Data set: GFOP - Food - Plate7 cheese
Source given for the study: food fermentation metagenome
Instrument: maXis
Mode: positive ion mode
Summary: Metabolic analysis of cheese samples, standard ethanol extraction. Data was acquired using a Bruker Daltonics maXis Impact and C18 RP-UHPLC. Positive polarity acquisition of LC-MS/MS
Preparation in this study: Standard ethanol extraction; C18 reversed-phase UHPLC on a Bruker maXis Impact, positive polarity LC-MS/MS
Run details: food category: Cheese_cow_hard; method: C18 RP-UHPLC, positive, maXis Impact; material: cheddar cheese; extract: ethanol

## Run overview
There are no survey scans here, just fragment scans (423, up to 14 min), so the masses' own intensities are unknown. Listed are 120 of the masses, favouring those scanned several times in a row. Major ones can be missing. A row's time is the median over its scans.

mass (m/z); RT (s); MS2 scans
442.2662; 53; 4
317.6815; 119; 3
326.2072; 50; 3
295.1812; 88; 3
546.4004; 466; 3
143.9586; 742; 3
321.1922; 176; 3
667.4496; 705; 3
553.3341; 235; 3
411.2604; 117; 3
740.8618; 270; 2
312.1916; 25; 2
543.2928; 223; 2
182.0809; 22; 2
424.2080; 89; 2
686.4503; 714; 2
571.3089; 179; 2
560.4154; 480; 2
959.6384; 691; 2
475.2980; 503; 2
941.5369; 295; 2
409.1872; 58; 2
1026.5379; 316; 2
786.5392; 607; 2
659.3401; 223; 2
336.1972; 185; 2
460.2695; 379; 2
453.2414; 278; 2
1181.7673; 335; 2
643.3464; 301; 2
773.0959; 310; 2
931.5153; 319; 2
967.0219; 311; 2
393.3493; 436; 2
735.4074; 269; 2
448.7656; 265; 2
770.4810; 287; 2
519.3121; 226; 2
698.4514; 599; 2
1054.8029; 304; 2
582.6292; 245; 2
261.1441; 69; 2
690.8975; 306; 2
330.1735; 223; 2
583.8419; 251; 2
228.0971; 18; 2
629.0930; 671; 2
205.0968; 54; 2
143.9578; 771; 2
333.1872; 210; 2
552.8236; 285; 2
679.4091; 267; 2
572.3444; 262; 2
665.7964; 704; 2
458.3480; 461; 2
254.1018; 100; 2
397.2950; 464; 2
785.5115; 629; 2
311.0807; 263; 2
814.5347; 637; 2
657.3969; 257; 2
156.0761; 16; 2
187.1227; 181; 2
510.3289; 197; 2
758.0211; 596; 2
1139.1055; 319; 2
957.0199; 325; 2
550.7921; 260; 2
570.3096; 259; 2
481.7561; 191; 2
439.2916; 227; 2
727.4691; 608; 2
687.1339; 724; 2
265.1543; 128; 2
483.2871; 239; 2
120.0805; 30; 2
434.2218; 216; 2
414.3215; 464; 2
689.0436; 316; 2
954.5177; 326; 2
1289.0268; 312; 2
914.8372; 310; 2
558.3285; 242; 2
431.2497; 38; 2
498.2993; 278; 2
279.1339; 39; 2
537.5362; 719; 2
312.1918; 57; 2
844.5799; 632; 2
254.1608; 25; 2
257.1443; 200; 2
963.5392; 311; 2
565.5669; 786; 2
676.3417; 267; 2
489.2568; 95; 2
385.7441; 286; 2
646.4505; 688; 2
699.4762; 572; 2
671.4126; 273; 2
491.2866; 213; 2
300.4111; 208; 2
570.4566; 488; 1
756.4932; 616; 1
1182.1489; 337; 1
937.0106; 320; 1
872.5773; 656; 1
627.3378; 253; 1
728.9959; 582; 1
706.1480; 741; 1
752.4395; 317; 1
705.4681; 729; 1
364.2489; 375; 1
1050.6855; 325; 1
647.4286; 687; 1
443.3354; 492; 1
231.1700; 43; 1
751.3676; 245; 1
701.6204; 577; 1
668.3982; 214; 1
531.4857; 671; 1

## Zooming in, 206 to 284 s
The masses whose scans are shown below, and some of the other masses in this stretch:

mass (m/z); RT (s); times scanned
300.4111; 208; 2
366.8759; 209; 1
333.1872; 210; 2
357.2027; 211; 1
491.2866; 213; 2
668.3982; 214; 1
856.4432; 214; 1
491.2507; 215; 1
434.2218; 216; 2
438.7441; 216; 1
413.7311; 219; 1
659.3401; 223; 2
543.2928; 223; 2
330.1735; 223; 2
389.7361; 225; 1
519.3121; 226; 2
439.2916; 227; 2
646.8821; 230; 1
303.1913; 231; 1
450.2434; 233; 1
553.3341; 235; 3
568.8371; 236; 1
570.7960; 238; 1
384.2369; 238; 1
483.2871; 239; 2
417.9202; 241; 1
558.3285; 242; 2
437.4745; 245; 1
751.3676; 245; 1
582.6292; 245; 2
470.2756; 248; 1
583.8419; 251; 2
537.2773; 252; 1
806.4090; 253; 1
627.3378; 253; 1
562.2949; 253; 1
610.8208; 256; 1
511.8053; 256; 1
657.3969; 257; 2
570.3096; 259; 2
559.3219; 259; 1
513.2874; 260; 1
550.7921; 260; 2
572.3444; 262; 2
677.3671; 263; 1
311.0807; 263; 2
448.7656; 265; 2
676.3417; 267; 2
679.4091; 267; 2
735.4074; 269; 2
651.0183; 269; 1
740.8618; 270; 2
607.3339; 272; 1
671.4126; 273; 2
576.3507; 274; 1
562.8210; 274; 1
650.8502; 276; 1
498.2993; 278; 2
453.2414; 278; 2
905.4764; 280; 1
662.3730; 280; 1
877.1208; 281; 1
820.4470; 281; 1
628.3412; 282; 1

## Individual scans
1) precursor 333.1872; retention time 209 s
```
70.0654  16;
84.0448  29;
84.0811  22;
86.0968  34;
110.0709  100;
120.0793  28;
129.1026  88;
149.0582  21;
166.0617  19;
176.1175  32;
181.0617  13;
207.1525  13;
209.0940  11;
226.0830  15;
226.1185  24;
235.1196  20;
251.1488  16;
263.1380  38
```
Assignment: Low-mass fragments fit 129.1026 C6H13N2O+, 86.0968 C5H12N+, 84.0811 C5H10N+, 84.0448 C4H6NO+, 70.0654 C4H8N+. Possible markers: 86.0968 (leucine or isoleucine immonium), 84.0811 (lysine or pipecolate immonium), 84.0448 (glutamate or glutamine fragment). No formula scored well. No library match.

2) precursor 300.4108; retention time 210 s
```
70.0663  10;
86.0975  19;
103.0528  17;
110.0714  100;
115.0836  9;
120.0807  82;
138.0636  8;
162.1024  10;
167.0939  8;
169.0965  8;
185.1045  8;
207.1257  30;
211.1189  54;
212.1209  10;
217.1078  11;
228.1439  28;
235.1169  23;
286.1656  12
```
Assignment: No formula scored well. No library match.

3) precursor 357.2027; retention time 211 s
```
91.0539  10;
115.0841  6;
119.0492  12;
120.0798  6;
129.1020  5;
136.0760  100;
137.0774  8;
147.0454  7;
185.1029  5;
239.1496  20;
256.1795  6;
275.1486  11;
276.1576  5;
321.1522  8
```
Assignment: Low-mass fragments fit 136.0760 C8H10NO+, 120.0798 C8H10N+, 91.0539 C7H7+. Possible markers: 136.0760 (tyrosine immonium). No formula scored well. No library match.

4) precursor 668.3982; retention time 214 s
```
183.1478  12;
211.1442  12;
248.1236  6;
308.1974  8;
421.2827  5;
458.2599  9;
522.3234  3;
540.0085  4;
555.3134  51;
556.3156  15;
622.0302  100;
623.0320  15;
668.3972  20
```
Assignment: Composition C31H54N7O9+; not identified further. Much of the strong signal is not assigned to this ion.

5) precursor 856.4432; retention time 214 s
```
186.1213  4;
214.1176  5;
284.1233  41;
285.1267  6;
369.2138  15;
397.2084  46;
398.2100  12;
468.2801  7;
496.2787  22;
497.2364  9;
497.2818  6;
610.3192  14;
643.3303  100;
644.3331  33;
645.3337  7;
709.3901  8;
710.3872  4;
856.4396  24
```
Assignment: C37H62N9O14+; most likely C37H61N9O14 as [M+H]+. No structure assigned. Class: Carboxylic acids and derivatives.
Chance of each structure for C37H61N9O14 [M+H]+: 0.07 CCC(C)C(NC(=O)C(CCC(=O)O)NC(=O)CNC(=O)C1CCCN1C(=O)C(NC(=O)C(N)CC(N)=O)C(C)C)C(=O)NC(C(=O)NC(CCC(=O)O)C(=O)O)C(C)C (in silico); 0.04 CC(C)CC(NC(=O)C(CCC(=O)O)NC(=O)CNC(=O)C1CCCN1C(=O)C(NC(=O)C(N)CC(N)=O)C(C)C)C(=O)NC(C(=O)NC(CCC(=O)O)C(=O)O)C(C)C (in silico); 0.89 something else
Peak formulas, by exact mass: 214.1176: C9H16N3O3+; 856.4396: C37H62N9O14+ (precursor)

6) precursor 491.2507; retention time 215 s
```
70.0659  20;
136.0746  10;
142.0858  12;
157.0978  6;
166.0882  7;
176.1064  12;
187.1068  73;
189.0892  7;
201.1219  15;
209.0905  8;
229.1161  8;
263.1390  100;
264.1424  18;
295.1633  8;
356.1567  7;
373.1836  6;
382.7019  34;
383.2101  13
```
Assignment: C24H35N4O7+; most likely C24H34N4O7 as [M+H]+. No structure assigned. This scan alone may not settle the call.
Peak formulas, by exact mass: 70.0659: C4H8N+; 136.0746: C8H10NO+; 142.0858: C7H12NO2+; 157.0978: C7H13N2O2+; 176.1064: C11H14NO+; 187.1068: C8H15N2O3+; 201.1219: C9H17N2O3+; 209.0905: C10H13N2O3+; 263.1390: C14H19N2O3+; 295.1633: C15H23N2O4+; 383.2101: C23H29NO4+•

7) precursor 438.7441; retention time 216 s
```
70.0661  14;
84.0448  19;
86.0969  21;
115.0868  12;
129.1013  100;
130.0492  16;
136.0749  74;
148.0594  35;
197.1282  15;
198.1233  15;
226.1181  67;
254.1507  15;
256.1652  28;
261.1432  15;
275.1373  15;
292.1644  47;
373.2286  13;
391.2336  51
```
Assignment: Low-mass fragments fit 130.0492 C5H8NO3+, 115.0868 C5H11N2O+, 86.0969 C5H12N+, 84.0448 C4H6NO+. Possible markers: 86.0969 (leucine or isoleucine immonium), 84.0448 (glutamate or glutamine fragment). No formula scored well. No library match.

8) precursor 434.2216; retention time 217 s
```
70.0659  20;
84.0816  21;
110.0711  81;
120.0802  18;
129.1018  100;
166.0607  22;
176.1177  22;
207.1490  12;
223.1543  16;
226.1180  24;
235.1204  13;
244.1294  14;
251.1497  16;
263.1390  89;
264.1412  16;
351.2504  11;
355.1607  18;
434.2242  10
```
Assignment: Low-mass fragments fit 120.0802 C8H10N+, 84.0816 C5H10N+, 70.0659 C4H8N+. Possible markers: 120.0802 (phenylalanine immonium), 84.0816 (lysine or pipecolate immonium), 70.0659 (proline immonium). No formula scored well. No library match.

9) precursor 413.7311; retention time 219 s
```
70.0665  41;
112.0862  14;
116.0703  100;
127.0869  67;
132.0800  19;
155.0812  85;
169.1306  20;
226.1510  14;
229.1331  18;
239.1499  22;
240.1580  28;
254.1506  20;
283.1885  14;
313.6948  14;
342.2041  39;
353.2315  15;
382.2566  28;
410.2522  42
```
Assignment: Low-mass fragments fit 132.0800 C9H10N+, 127.0869 C6H11N2O+, 116.0703 C5H10NO2+, 112.0862 C5H10N3+. No formula scored well. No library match.

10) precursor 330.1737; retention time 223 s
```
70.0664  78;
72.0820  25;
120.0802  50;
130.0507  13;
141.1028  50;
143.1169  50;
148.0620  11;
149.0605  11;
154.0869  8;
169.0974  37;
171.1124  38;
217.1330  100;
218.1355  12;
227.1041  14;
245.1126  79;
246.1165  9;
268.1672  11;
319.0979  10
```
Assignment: Low-mass fragments fit 154.0869 C8H12NO2+, 141.1028 C7H13N2O+, 120.0802 C8H10N+. Possible markers: 120.0802 (phenylalanine immonium). No formula scored well. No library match.

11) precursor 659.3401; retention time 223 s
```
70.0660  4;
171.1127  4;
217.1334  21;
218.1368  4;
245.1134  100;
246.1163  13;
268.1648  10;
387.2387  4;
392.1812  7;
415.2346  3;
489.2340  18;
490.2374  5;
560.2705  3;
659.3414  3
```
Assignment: [M+H]+ of C32H46N6O9; probably CC(NC(=O)C(N)C(C)C)C(=O)N1CCCC1C(=O)NC(Cc1ccccc1)C(=O)N1CCCC1C(=O)NC(CCC(=O)O)C(=O)O or a near isomer.
Peak formulas, by exact mass: 171.1127: C8H15N2O2+; 217.1334: C13H17N2O+; 268.1648: C13H22N3O3+; 392.1812: C19H26N3O6+; 489.2340: C24H33N4O7+; 659.3414: C32H47N6O9+ (precursor)

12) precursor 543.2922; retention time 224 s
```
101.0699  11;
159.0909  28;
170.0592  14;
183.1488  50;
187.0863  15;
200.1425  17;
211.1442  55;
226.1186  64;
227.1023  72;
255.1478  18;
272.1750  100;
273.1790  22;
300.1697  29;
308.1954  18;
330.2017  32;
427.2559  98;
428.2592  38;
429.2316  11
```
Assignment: Best ion formula, uncertain: C27H39N6O6+.
Peak formulas, by exact mass: 101.0699: C4H9N2O+; 159.0909: C10H11N2+; 170.0592: C11H8NO+; 183.1488: C10H19N2O+; 187.0863: C11H11N2O+; 200.1425: C14H18N+; 211.1442: C11H19N2O2+; 226.1186: C10H16N3O3+; 255.1478: C16H19N2O+; 272.1750: C16H22N3O+; 300.1697: C17H22N3O2+; 308.1954: C16H26N3O3+; 330.2017: C15H28N3O5+

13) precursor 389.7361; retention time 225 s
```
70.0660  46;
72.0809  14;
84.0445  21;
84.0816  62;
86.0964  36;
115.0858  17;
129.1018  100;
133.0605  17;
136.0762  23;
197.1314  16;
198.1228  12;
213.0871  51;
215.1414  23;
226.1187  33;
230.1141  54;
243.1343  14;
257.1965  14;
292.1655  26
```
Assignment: Low-mass fragments fit 136.0762 C8H10NO+, 115.0858 C5H11N2O+, 86.0964 C5H12N+, 84.0816 C5H10N+, 84.0445 C4H6NO+, 72.0809 C4H10N+, 70.0660 C4H8N+. Possible markers: 136.0762 (tyrosine immonium), 86.0964 (leucine or isoleucine immonium), 84.0816 (lysine or pipecolate immonium). No formula scored well. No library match.

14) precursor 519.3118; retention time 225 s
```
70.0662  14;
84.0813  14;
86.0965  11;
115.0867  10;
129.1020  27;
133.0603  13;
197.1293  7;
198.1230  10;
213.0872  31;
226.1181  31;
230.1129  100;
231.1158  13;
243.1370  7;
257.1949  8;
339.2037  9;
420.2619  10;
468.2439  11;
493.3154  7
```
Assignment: Low-mass fragments fit 115.0867 C5H11N2O+, 86.0965 C5H12N+, 84.0813 C5H10N+. No formula scored well. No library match.

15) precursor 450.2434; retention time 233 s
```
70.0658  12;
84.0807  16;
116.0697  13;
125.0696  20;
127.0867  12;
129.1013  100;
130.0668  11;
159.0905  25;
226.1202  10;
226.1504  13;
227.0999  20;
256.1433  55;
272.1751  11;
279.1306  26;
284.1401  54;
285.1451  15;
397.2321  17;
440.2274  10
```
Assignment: Low-mass fragments fit 159.0905 C10H11N2+, 127.0867 C6H11N2O+, 116.0697 C5H10NO2+, 84.0807 C5H10N+, 70.0658 C4H8N+. Possible markers: 159.0905 (tryptophan immonium), 84.0807 (lysine or pipecolate immonium). No formula scored well. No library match.

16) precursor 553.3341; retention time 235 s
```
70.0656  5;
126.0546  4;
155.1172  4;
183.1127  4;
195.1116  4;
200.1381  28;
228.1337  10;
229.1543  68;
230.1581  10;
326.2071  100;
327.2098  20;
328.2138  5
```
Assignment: Tentatively CCC(C)C(NC(=O)C(N)CC(N)=O)C(=O)N1CCCC1C(=O)N1CCCC1C(=O)NC(CC(C)C)C(=O)O or a related isomer (C26H44N6O7, [M+H]+). Class: Polypeptides.
Peak formulas, by exact mass: 70.0656: C4H8N+; 183.1127: C9H15N2O2+; 195.1116: C10H15N2O2+; 200.1381: C9H18N3O2+; 228.1337: C10H18N3O3+; 229.1543: C11H21N2O3+; 326.2071: C16H28N3O4+

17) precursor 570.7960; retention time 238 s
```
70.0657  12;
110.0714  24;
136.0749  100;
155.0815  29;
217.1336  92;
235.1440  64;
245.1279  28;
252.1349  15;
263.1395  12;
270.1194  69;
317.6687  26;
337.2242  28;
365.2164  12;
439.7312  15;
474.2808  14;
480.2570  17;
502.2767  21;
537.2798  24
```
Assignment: Low-mass fragments fit 70.0657 C4H8N+. No formula scored well. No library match.

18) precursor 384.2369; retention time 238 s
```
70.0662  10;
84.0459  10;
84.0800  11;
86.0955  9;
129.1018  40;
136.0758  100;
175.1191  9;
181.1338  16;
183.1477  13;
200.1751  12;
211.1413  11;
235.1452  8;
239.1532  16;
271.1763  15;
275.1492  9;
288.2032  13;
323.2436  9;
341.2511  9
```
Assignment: Low-mass fragments fit 136.0758 C8H10NO+, 86.0955 C5H12N+, 84.0800 C5H10N+. Possible markers: 136.0758 (tyrosine immonium). No formula scored well. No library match.

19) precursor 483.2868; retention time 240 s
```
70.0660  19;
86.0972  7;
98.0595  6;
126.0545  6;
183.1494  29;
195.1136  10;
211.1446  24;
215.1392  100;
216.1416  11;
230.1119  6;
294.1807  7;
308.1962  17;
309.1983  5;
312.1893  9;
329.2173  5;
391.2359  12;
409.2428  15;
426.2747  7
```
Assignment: Low-mass fragments fit 86.0972 C5H12N+, 70.0660 C4H8N+. Possible markers: 70.0660 (proline immonium). No formula scored well. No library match.

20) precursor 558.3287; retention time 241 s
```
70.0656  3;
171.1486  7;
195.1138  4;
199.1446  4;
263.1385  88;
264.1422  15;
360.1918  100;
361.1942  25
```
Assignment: [M+H]+ of C29H43N5O6; probably CC(C)C(N)C(=O)NC(C(=O)N1CCCC1C(=O)N1CCCC1C(=O)NC(Cc1ccccc1)C(=O)O)C(C)C or a near isomer. Class: Polypeptides.
Peak formulas, by exact mass: 171.1486: C9H19N2O+; 199.1446: C10H19N2O2+; 263.1385: C14H19N2O3+; 360.1918: C19H26N3O4+

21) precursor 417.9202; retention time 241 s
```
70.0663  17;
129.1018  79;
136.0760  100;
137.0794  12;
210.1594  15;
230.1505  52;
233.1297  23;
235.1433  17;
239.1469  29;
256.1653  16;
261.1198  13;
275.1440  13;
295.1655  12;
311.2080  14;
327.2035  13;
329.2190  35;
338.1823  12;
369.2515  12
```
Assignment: Low-mass fragments fit 136.0760 C8H10NO+. Possible markers: 136.0760 (tyrosine immonium). No formula scored well. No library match.

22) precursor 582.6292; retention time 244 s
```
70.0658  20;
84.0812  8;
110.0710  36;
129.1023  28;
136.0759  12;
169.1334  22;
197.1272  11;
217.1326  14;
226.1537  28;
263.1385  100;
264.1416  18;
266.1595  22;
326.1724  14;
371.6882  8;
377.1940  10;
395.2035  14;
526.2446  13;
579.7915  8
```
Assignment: Low-mass fragments fit 136.0759 C8H10NO+, 129.1023 C6H13N2O+, 84.0812 C5H10N+, 70.0658 C4H8N+. Possible markers: 70.0658 (proline immonium). No formula scored well. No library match.

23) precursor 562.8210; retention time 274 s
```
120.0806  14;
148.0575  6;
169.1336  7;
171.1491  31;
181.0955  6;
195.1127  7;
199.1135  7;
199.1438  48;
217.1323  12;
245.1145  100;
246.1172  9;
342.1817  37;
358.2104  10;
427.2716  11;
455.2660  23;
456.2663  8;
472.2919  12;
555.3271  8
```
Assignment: Low-mass fragments fit 169.1336 C9H17N2O+, 120.0806 C8H10N+. No formula scored well. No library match.

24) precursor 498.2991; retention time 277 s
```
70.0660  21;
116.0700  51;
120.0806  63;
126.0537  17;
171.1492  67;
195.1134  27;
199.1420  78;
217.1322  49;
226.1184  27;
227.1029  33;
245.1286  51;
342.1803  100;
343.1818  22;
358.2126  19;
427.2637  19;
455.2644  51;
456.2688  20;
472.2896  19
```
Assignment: Low-mass fragments fit 171.1492 C9H19N2O+, 120.0806 C8H10N+, 116.0700 C5H10NO2+, 70.0660 C4H8N+. Possible markers: 120.0806 (phenylalanine immonium), 70.0660 (proline immonium). No formula scored well. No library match.

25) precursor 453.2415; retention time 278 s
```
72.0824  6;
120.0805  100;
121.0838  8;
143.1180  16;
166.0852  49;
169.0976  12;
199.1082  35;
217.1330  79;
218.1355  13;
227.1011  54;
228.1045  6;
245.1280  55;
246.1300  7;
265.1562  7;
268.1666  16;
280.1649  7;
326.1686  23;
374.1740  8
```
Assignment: Low-mass fragments fit 143.1180 C7H15N2O+, 120.0805 C8H10N+. Possible markers: 120.0805 (phenylalanine immonium). No formula scored well. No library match.

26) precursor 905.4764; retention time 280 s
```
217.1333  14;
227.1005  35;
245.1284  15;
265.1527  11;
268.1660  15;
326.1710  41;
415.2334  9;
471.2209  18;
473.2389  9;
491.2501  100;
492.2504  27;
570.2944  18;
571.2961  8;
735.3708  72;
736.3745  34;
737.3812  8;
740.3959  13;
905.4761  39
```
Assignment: [M+H]+ of C46H64N8O11; probably CC(NC(=O)C(N)C(C)C)C(=O)N1CCCC1C(=O)NC(Cc1ccccc1)C(=O)N1CCCC1C(=O)NC(CCC(=O)O)C(=O)NC(C(=O)NC(Cc1ccccc1)C(=O)O)C(C)C or a near isomer.
Peak formulas, by exact mass: 217.1333: C13H17N2O+; 245.1284: C14H17N2O2+; 268.1660: C13H22N3O3+; 905.4761: C46H65N8O11+ (precursor)

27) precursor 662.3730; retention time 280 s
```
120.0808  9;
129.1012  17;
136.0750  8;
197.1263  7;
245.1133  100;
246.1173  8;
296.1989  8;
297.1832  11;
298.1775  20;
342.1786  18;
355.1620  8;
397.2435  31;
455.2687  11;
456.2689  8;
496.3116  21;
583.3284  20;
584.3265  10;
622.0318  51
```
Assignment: Low-mass fragments fit 120.0808 C8H10N+. No formula scored well. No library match.

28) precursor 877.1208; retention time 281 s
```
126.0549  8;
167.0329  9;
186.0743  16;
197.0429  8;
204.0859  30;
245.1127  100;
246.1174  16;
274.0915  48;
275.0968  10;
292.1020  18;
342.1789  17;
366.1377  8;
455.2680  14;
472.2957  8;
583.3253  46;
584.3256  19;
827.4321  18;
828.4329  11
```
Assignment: No formula scored well. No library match.

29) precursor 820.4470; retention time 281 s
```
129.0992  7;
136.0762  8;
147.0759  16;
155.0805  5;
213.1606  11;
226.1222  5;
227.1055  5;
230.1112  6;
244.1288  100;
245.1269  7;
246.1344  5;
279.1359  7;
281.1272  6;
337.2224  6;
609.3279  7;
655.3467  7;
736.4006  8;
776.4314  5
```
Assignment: Low-mass fragments fit 147.0759 C5H11N2O3+, 136.0762 C8H10NO+. No formula scored well. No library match.

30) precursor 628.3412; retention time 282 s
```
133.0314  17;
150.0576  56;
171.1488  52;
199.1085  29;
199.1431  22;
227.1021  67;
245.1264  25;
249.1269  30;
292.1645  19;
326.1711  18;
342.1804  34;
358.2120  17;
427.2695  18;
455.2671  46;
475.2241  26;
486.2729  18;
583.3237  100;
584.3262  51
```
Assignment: No formula scored well. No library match.

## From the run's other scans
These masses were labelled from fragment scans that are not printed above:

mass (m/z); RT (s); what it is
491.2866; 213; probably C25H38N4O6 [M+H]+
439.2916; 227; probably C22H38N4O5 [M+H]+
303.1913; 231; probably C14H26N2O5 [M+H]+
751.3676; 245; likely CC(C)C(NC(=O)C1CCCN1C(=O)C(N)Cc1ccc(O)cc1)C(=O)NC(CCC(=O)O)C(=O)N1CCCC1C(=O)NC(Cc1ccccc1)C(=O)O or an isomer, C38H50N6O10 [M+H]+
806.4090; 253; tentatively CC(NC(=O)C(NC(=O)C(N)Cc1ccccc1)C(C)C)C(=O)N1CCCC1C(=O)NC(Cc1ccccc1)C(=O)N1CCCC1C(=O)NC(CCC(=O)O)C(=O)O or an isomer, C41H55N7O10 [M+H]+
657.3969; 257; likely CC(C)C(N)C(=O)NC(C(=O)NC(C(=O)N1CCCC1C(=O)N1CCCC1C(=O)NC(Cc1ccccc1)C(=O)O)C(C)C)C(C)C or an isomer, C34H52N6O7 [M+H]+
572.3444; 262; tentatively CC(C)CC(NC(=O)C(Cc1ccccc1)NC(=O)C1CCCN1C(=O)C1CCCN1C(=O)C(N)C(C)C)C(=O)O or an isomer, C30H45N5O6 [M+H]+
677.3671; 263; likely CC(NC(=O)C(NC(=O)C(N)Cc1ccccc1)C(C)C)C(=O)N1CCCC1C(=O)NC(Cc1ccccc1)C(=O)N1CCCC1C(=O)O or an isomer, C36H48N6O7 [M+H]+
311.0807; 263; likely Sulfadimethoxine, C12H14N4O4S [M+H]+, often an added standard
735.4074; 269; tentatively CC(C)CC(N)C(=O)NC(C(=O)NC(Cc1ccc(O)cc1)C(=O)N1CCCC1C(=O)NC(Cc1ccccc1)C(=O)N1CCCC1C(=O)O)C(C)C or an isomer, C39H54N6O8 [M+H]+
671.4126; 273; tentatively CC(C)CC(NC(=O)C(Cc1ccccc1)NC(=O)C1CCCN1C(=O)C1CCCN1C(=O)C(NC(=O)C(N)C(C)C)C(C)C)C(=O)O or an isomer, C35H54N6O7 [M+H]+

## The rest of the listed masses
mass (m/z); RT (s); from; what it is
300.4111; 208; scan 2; unlabelled
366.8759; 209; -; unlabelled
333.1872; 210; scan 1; unlabelled
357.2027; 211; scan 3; unlabelled
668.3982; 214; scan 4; probably C31H54N7O9+ (the spectrum may be mixed)
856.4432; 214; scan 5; probably C37H61N9O14 [M+H]+
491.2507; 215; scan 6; probably C24H34N4O7 [M+H]+
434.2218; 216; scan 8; unlabelled
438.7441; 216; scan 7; unlabelled
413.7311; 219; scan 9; unlabelled
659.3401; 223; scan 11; likely CC(NC(=O)C(N)C(C)C)C(=O)N1CCCC1C(=O)NC(Cc1ccccc1)C(=O)N1CCCC1C(=O)NC(CCC(=O)O)C(=O)O or an isomer, C32H46N6O9 [M+H]+
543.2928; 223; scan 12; tentatively C27H39N6O6+
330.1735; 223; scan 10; unlabelled
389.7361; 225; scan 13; unlabelled
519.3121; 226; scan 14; unlabelled
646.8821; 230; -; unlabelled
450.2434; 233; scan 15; unlabelled
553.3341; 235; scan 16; tentatively CCC(C)C(NC(=O)C(N)CC(N)=O)C(=O)N1CCCC1C(=O)N1CCCC1C(=O)NC(CC(C)C)C(=O)O or an isomer, C26H44N6O7 [M+H]+
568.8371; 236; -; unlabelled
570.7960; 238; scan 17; unlabelled
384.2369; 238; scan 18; unlabelled
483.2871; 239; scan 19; unlabelled
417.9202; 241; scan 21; unlabelled
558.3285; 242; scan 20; likely CC(C)C(N)C(=O)NC(C(=O)N1CCCC1C(=O)N1CCCC1C(=O)NC(Cc1ccccc1)C(=O)O)C(C)C or an isomer, C29H43N5O6 [M+H]+
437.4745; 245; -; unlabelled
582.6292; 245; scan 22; unlabelled
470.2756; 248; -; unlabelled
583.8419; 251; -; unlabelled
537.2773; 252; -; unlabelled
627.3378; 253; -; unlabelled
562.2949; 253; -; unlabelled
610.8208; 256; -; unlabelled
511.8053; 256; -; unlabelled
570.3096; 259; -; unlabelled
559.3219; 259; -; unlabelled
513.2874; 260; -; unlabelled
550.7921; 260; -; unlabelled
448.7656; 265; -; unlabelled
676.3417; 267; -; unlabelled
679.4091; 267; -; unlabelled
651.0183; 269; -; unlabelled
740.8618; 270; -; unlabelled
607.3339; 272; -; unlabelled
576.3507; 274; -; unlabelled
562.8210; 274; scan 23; unlabelled
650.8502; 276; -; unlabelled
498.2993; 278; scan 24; unlabelled
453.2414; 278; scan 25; unlabelled
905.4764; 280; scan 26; likely CC(NC(=O)C(N)C(C)C)C(=O)N1CCCC1C(=O)NC(Cc1ccccc1)C(=O)N1CCCC1C(=O)NC(CCC(=O)O)C(=O)NC(C(=O)NC(Cc1ccccc1)C(=O)O)C(C)C or an isomer, C46H64N8O11 [M+H]+
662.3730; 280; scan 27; unlabelled
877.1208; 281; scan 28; unlabelled
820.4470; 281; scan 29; unlabelled
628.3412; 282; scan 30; unlabelled